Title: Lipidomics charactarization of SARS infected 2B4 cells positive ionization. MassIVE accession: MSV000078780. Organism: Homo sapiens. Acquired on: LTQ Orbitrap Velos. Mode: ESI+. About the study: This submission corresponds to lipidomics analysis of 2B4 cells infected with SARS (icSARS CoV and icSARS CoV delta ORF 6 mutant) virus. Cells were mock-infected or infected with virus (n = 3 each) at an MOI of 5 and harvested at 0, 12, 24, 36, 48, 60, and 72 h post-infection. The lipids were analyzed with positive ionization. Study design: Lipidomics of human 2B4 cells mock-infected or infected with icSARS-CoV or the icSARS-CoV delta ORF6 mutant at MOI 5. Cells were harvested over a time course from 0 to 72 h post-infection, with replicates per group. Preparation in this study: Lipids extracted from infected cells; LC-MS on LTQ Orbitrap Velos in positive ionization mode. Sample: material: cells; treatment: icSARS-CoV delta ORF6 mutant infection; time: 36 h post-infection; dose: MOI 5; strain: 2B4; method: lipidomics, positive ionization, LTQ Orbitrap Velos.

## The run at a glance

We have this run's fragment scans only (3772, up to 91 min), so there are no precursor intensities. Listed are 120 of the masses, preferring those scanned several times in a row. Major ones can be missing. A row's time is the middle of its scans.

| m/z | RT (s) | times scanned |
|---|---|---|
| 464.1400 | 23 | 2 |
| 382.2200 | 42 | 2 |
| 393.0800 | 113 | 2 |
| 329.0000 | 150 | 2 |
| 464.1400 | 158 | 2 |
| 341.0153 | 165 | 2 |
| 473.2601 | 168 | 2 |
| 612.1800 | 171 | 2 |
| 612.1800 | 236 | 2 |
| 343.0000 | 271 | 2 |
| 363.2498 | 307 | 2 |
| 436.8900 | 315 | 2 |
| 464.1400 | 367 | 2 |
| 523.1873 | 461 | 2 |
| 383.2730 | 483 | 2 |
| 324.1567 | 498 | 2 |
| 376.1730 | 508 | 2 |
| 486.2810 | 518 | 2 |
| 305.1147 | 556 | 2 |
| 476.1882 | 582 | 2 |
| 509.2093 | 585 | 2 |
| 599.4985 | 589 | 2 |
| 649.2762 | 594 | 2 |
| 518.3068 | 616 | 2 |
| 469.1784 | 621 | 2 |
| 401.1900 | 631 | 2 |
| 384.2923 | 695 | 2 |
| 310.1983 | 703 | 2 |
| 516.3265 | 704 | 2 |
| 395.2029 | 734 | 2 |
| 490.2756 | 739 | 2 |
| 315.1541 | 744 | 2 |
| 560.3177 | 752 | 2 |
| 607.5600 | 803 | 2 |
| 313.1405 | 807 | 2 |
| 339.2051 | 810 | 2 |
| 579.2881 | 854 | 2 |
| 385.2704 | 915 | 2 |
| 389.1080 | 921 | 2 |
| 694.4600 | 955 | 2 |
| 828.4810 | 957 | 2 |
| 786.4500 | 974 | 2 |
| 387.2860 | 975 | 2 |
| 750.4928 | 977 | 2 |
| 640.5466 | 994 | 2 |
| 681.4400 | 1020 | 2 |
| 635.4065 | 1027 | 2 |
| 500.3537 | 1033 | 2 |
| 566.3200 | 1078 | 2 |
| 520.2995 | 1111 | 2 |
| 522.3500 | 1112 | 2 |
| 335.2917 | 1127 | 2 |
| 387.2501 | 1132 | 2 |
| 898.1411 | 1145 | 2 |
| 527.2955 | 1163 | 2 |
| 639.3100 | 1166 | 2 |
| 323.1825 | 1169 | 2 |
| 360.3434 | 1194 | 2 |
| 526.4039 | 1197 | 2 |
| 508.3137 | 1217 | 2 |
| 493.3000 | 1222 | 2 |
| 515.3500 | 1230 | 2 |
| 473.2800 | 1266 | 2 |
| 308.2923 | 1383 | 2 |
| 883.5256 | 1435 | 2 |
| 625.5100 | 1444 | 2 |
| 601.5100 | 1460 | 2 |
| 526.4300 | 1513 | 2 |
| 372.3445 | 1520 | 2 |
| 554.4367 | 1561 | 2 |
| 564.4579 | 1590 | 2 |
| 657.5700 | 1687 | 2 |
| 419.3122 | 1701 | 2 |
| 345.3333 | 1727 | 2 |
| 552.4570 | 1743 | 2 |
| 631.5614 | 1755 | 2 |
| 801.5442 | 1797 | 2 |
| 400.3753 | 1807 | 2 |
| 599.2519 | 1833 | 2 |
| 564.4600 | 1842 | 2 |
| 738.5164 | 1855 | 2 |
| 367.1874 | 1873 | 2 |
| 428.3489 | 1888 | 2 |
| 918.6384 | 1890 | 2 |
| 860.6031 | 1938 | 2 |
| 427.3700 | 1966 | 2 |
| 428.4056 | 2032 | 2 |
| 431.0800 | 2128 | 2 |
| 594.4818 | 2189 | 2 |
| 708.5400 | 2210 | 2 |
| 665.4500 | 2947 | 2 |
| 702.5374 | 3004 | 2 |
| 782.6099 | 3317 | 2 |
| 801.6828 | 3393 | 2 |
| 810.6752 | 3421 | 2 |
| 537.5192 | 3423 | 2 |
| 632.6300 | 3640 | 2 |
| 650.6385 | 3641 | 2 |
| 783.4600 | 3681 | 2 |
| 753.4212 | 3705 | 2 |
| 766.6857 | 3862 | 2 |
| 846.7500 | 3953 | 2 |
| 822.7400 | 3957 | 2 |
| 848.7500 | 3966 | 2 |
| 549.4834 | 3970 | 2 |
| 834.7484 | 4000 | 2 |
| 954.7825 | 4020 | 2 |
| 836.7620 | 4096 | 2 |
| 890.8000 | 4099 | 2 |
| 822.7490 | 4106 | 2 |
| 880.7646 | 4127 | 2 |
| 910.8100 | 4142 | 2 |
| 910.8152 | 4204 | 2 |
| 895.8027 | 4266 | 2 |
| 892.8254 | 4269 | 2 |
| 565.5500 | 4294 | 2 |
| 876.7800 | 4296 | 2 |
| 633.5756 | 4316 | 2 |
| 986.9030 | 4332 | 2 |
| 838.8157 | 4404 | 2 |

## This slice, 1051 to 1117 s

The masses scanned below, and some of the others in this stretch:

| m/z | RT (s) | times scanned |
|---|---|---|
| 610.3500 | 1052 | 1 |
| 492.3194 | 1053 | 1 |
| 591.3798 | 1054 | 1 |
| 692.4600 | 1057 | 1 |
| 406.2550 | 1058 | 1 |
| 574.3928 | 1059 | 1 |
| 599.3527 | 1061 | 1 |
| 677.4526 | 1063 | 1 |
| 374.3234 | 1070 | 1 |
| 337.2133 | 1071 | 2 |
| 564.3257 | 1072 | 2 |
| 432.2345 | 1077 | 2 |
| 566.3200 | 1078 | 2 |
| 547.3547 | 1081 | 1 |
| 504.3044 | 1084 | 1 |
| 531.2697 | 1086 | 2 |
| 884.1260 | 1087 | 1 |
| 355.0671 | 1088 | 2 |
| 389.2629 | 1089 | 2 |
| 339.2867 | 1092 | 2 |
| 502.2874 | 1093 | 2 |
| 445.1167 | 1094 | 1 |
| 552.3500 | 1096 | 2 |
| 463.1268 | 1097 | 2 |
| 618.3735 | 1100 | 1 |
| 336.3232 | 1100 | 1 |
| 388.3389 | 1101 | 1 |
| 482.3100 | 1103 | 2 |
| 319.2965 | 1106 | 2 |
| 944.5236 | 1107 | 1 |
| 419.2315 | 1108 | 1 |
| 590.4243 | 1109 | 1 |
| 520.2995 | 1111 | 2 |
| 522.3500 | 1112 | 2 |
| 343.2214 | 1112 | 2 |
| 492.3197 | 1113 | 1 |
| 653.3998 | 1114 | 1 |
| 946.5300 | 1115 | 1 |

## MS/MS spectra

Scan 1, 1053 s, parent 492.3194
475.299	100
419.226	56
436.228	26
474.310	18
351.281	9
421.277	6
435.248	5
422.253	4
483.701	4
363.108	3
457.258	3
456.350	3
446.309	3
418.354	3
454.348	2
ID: Best ion formula, uncertain: C28H47NO4P+. This scan alone may not settle the call.

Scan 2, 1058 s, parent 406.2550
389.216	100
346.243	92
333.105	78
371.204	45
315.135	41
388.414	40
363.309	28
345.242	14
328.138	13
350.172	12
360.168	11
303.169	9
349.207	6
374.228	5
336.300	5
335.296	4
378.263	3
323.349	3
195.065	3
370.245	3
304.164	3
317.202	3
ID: Best ion formula, uncertain: C23H36NO5+. This scan alone may not settle the call. Much of the strong signal is not assigned to this ion.

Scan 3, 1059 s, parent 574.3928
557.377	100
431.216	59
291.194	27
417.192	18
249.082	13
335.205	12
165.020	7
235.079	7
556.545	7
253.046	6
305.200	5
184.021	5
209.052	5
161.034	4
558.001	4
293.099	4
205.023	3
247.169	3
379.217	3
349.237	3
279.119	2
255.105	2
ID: Best ion formula, uncertain: C30H56NO9+. This scan alone may not settle the call. Much of the strong signal is not assigned to this ion.

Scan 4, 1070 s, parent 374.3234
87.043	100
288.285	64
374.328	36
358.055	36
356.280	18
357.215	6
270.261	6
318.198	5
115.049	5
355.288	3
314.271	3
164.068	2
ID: Best ion formula, uncertain: C21H44NO4+.

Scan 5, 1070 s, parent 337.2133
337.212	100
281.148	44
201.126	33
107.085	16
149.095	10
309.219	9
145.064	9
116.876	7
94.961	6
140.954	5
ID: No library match. No confident formula. Mass differences fit CO to 309.219. By mass alone: 149.095 C10H13O+, 107.085 C8H11+.

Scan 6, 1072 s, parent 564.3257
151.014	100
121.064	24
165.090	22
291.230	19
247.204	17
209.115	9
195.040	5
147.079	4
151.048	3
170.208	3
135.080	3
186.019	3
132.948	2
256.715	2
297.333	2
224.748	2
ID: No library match. Tentative formulas, best first: C27H51NO9P+ 0.61. If right, neutral C27H50NO9P, [M+H]+. Assuming C27H51NO9P+: assigned ions: 291.230 C19H31O2+, 247.204 C17H27O+, 209.115 C12H17O3+, 195.040 C6H12O5P+, 165.090 C10H13O2+, 151.014 C4H8O4P+, 147.079 C10H11O+, 121.064 C8H9O+.

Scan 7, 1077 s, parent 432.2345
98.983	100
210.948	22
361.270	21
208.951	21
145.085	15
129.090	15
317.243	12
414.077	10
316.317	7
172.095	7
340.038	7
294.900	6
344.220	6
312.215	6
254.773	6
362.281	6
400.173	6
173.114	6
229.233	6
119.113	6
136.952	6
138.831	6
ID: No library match. No confident formula. By mass alone: 172.095 C8H14NO3+, 145.085 C7H13O3+, 129.090 C7H13O2+.

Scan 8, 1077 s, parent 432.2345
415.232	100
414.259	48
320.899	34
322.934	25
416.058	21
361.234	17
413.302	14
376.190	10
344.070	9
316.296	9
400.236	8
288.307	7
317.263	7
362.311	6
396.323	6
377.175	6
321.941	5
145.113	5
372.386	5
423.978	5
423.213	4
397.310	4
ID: Best ion formula, uncertain: C24H34NO6+.

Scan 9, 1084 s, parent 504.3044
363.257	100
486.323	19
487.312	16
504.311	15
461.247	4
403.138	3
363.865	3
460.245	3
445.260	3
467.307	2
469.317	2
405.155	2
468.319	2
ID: Composition C25H47NO7P+; not identified further. This scan alone may not settle the call.

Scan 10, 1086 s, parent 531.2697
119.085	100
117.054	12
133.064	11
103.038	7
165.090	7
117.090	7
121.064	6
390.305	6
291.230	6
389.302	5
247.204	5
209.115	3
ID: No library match. Tentative formulas, best first: C33H39O6+ 0.72; C25H43N2O8S+ 0.13. Assuming C33H39O6+: assigned ions: 291.230 C19H31O2+, 247.204 C17H27O+, 165.090 C10H13O2+, 133.064 C9H9O+, 121.064 C8H9O+, 119.085 C9H11+, 117.090 C6H13O2+, 117.054 C5H9O3+, 103.038 C4H7O3+.

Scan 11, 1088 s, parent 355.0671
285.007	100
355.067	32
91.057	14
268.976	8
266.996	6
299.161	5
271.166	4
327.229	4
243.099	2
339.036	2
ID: Likely siloxane background ion. Confidence 0.95.

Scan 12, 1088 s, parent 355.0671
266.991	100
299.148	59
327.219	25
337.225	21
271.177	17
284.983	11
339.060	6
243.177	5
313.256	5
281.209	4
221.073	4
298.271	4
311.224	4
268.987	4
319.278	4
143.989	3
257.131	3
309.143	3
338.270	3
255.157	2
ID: Likely siloxane background ion. This scan alone may not settle the call. Confidence 0.93.

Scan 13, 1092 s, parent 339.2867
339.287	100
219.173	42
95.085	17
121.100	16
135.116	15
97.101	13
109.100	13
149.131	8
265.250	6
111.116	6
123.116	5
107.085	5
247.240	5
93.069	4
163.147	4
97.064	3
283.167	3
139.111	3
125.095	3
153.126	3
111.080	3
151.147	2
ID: Composition C21H39O3+; not identified further. Confidence 1.00.
Assigned peaks:
- 339.287 = C21H39O3+ (precursor)
- 265.250 = C18H33O+ (loss of C3H6O2)
- 247.240 = C18H31+ (loss of C3H8O3)
- 163.147 = C12H19+ (loss of C9H20O3)
- 153.126 = C10H17O+ (loss of C11H22O2)
- 151.147 = C11H19+ (loss of C10H20O3)
- 149.131 = C11H17+ (loss of C10H22O3)
- 139.111 = C9H15O+
- 135.116 = C10H15+
- 125.095 = C8H13O+
- 123.116 = C9H15+
- 121.100 = C9H13+
- 111.116 = C8H15+
- 111.080 = C7H11O+
- 109.100 = C8H13+
- 107.085 = C8H11+
- 97.101 = C7H13+
- 97.064 = C6H9O+
- 95.085 = C7H11+
- 93.069 = C7H9+

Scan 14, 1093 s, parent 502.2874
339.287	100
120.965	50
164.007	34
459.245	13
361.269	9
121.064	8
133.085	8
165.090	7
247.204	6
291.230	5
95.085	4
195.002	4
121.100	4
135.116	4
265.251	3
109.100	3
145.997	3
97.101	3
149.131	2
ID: Ion C23H46NNaO7P+, likely [M+Na]+ of C23H46NO7P; structure open. Confidence 0.96. Likely class: Glycerophospholipids.
Assigned peaks:
- 459.245 = C21H41NaO7P+ (loss of C2H5N)
- 361.269 = C21H38NaO3+ (loss of C2H8NO4P)
- 339.287 = C21H39O3+ (loss of C2H7NNaO4P)
- 291.230 = C19H31O2+
- 247.204 = C17H27O+
- 195.002 = C3H9NaO6P+
- 165.090 = C10H13O2+
- 164.007 = C2H8NNaO4P+
- 133.085 = C6H13O3+
- 121.100 = C9H13+
- 121.064 = C8H9O+
- 95.085 = C7H11+

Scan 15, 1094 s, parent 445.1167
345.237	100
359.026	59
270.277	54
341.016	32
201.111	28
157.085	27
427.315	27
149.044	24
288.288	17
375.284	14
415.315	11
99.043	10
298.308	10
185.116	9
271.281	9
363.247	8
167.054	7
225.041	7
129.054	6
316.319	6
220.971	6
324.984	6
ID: Likely siloxane background ion. Confidence 0.95.

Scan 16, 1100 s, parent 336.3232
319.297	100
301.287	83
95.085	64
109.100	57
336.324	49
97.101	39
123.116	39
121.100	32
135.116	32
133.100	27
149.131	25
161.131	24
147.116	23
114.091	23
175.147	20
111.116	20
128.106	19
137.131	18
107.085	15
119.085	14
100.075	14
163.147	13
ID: Tentatively the lipid FA 22:2 amide (C22H41NO, [M+H]+). Confidence 0.80.
Assigned peaks:
- 336.324 = C22H42NO+ (precursor)
- 319.297 = C22H39O+ (loss of NH3)
- 301.287 = C22H37+ (loss of H2O + NH3)
- 175.147 = C13H19+
- 163.147 = C12H19+ (loss of C10H23NO)
- 161.131 = C12H17+
- 149.131 = C11H17+ (loss of C11H25NO)
- 147.116 = C11H15+
- 137.131 = C10H17+ (loss of C12H25NO)
- 135.116 = C10H15+
- 133.100 = C10H13+
- 128.106 = C7H14NO+
- 123.116 = C9H15+
- 121.100 = C9H13+
- 119.085 = C9H11+
- 114.091 = C6H12NO+
- 111.116 = C8H15+
- 109.100 = C8H13+
- 107.085 = C8H11+
- 100.075 = C5H10NO+
- 97.101 = C7H13+
- 95.085 = C7H11+

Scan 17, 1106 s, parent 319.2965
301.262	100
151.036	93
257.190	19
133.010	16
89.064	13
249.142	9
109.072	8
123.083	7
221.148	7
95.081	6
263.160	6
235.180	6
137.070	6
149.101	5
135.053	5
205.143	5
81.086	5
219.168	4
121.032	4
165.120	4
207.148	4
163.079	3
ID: Composition C22H39O+; not identified further. This scan alone may not settle the call. Much of the strong signal is not assigned to this ion.

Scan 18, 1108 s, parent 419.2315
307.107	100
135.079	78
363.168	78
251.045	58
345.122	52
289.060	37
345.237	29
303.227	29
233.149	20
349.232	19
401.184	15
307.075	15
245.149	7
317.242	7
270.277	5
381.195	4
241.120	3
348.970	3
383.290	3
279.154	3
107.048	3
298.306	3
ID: Ion C24H36O4P+, likely [M+H]+ of C24H35O4P; structure open.

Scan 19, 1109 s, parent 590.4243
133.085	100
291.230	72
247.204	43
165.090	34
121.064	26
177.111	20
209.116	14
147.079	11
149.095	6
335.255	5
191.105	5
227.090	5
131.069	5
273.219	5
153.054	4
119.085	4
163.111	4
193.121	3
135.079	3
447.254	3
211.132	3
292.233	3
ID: [M+NH4]+ of C31H56O9; a weak lead is CCCCCCCCCc1ccc(OCCOCCOCCOCCOCCOCCOCCOCCO)cc1 or something close to it. Confidence 0.52.
Assigned peaks:
- 291.230 = C19H31O2+
- 273.219 = C19H29O+
- 247.204 = C17H27O+
- 227.090 = C11H15O5+
- 209.116 = C12H17O3+
- 191.105 = C12H15O2+
- 165.090 = C10H13O2+
- 153.054 = C8H9O3+
- 149.095 = C10H13O+
- 147.079 = C10H11O+
- 131.069 = C6H11O3+
- 121.064 = C8H9O+
Candidates for C31H56O9 [M+NH4]+, with the chance of each:
- CCCCCCCCCc1ccc(OCCOCCOCCOCCOCCOCCOCCOCCO)cc1 0.17
- CCCCCCC(C)(C)c1ccc(OCCOCCOCCOCCOCCOCCOCCOCCO)cc1 0.06
- CCC(C)CCC(CC)c1ccc(OCCOCCOCCOCCOCCOCCOCCOCCO)cc1 0.04
- CCCCC(CCCC)c1ccc(OCCOCCOCCOCCOCCOCCOCCOCCO)cc1 0.04
- CCCCCC(C)(CC)c1ccc(OCCOCCOCCOCCOCCOCCOCCOCCO)cc1 0.03
- other 0.66

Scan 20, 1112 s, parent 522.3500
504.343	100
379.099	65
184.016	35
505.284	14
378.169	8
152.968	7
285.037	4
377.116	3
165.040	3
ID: Composition C26H53NO7P+; not identified further. This scan alone may not settle the call.

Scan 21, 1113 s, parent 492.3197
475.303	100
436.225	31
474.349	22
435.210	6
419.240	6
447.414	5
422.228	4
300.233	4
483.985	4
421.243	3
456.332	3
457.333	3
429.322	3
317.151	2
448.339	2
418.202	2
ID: Best ion formula, uncertain: C28H47NO4P+. Another ion of the same compound would help confirm this. Much of the strong signal is not assigned to this ion.

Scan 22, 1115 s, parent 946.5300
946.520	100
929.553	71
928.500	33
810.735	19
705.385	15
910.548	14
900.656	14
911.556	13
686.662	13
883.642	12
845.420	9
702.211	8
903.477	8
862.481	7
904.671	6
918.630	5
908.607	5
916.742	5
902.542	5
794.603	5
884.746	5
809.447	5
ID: Best ion formula, uncertain: C47H80NO18+. This scan alone may not settle the call. Much of the strong signal is not assigned to this ion.

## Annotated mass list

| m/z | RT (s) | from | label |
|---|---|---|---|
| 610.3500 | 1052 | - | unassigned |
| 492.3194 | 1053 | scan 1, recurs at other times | tentatively C28H47NO4P+ (perhaps background, or a peak's tail) |
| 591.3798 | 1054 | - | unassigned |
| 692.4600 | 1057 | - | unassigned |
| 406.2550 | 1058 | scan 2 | tentatively C23H36NO5+ (the spectrum may be mixed) |
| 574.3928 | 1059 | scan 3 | tentatively C30H56NO9+ (the spectrum may be mixed) |
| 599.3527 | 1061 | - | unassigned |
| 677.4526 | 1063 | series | likely an ethoxylated polymer, one of a series 44.026 Da apart in neutral mass |
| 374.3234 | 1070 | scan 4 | tentatively C21H44NO4+ |
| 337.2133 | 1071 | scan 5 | unassigned |
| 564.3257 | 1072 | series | likely an ethoxylated polymer, one of a series 44.026 Da apart in neutral mass |
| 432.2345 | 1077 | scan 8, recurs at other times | tentatively C24H34NO6+ (perhaps background, or a peak's tail) |
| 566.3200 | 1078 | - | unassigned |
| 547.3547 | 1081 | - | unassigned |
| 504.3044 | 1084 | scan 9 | probably C25H47NO7P+ |
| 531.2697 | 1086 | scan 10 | unassigned |
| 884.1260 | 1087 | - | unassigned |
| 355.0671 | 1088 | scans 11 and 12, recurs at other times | probably a siloxane background ion (perhaps background, or a peak's tail) |
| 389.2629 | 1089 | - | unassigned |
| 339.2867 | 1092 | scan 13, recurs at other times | C21H39O3+ (perhaps background, or a peak's tail) |
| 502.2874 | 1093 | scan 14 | probably C23H46NO7P [M+Na]+ |
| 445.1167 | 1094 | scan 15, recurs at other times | probably a siloxane background ion (perhaps background, or a peak's tail) |
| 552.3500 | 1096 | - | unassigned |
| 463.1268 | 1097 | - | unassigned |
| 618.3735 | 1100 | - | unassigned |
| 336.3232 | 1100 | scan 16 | tentatively FA 22:2 amide, C22H41NO [M+H]+, usually a lab contaminant |
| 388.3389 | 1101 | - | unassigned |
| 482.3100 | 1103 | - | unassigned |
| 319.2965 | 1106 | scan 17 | probably C22H39O+ (the spectrum may be mixed) |
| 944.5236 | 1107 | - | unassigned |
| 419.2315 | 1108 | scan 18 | probably C24H35O4P [M+H]+ |
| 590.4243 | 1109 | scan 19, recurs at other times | tentatively CCCCCCCCCc1ccc(OCCOCCOCCOCCOCCOCCOCCOCCO)cc1 or an isomer, C31H56O9 [M+NH4]+, usually a lab contaminant (perhaps background, or a peak's tail) |
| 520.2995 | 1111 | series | likely an ethoxylated polymer, one of a series 44.026 Da apart in neutral mass |
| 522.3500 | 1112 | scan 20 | probably C26H53NO7P+ |
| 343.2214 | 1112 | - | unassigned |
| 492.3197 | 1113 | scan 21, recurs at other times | tentatively C28H47NO4P+ (the spectrum may be mixed) (perhaps background, or a peak's tail) |
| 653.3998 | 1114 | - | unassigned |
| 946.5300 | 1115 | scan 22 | tentatively C47H80NO18+ (the spectrum may be mixed) |